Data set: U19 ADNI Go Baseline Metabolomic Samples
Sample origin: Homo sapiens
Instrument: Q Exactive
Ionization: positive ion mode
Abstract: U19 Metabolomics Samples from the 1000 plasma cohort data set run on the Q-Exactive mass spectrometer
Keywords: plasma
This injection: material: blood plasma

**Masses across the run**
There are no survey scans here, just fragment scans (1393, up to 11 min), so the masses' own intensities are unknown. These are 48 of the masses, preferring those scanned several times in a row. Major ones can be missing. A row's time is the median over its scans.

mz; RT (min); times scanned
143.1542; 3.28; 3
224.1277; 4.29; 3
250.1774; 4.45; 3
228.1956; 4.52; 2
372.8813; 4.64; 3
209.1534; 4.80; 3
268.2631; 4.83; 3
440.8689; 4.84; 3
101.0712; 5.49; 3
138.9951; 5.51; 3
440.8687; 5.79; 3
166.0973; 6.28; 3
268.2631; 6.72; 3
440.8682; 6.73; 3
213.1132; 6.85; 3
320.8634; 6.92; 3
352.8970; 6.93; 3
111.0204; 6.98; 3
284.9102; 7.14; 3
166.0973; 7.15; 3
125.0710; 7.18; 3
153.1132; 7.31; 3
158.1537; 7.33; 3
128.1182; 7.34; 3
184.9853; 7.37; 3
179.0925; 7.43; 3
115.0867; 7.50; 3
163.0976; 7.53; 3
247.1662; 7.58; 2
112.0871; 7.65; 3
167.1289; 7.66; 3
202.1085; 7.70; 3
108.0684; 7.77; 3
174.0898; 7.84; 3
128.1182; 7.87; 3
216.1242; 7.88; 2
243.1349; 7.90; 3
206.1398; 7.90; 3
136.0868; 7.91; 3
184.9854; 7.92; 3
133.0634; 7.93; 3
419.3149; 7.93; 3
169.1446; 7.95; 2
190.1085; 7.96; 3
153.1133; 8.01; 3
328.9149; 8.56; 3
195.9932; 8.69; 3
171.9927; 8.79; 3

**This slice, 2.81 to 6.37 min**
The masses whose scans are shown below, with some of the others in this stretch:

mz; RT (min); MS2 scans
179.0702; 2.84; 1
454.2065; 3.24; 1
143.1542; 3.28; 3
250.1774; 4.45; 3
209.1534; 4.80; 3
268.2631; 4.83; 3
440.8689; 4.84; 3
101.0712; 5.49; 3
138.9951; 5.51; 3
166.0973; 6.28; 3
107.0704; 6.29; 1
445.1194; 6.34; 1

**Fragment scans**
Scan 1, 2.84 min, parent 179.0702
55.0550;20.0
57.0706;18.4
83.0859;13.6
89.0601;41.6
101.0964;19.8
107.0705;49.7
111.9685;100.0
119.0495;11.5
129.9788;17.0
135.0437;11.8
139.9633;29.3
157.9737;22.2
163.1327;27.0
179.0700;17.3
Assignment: Best ion formula, uncertain: C10H11O3+. Much of the strong signal is not assigned to this ion.

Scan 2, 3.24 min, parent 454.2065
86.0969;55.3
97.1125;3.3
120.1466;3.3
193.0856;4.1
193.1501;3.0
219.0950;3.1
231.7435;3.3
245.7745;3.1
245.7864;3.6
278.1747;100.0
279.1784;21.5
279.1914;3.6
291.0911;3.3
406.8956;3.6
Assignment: Losses from the precursor: C6H8O6 to 278.1747. Low-mass fragments fit 86.0969 C5H12N+.

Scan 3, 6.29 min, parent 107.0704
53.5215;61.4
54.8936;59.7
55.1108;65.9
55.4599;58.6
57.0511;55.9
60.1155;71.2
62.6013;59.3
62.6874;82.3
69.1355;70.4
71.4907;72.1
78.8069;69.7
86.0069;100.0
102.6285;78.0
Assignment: The ion is C4H11O3+. A better scan would help confirm this. Much of the strong signal is not assigned to this ion.

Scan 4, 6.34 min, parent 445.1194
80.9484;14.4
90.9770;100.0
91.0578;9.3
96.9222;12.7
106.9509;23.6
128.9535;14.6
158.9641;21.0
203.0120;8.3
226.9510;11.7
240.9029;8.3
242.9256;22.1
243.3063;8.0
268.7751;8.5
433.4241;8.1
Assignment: Best ion formula, uncertain: C20H26KN2O5S+. A better scan would help confirm this. Much of the strong signal is not assigned to this ion.

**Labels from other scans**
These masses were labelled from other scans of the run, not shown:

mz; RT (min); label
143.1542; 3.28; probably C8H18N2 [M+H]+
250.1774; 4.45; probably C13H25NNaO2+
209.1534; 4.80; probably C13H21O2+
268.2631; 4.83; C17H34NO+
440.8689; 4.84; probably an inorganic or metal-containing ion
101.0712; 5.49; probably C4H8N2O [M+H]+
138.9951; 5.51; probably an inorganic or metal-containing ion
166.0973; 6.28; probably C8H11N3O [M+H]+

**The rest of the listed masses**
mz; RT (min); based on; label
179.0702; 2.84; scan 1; tentatively C10H11O3+ (the spectrum may be mixed)
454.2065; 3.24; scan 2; no label
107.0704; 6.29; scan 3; probably C4H11O3+ (the spectrum may be mixed)
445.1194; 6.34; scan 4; tentatively C20H26KN2O5S+ (the spectrum may be mixed)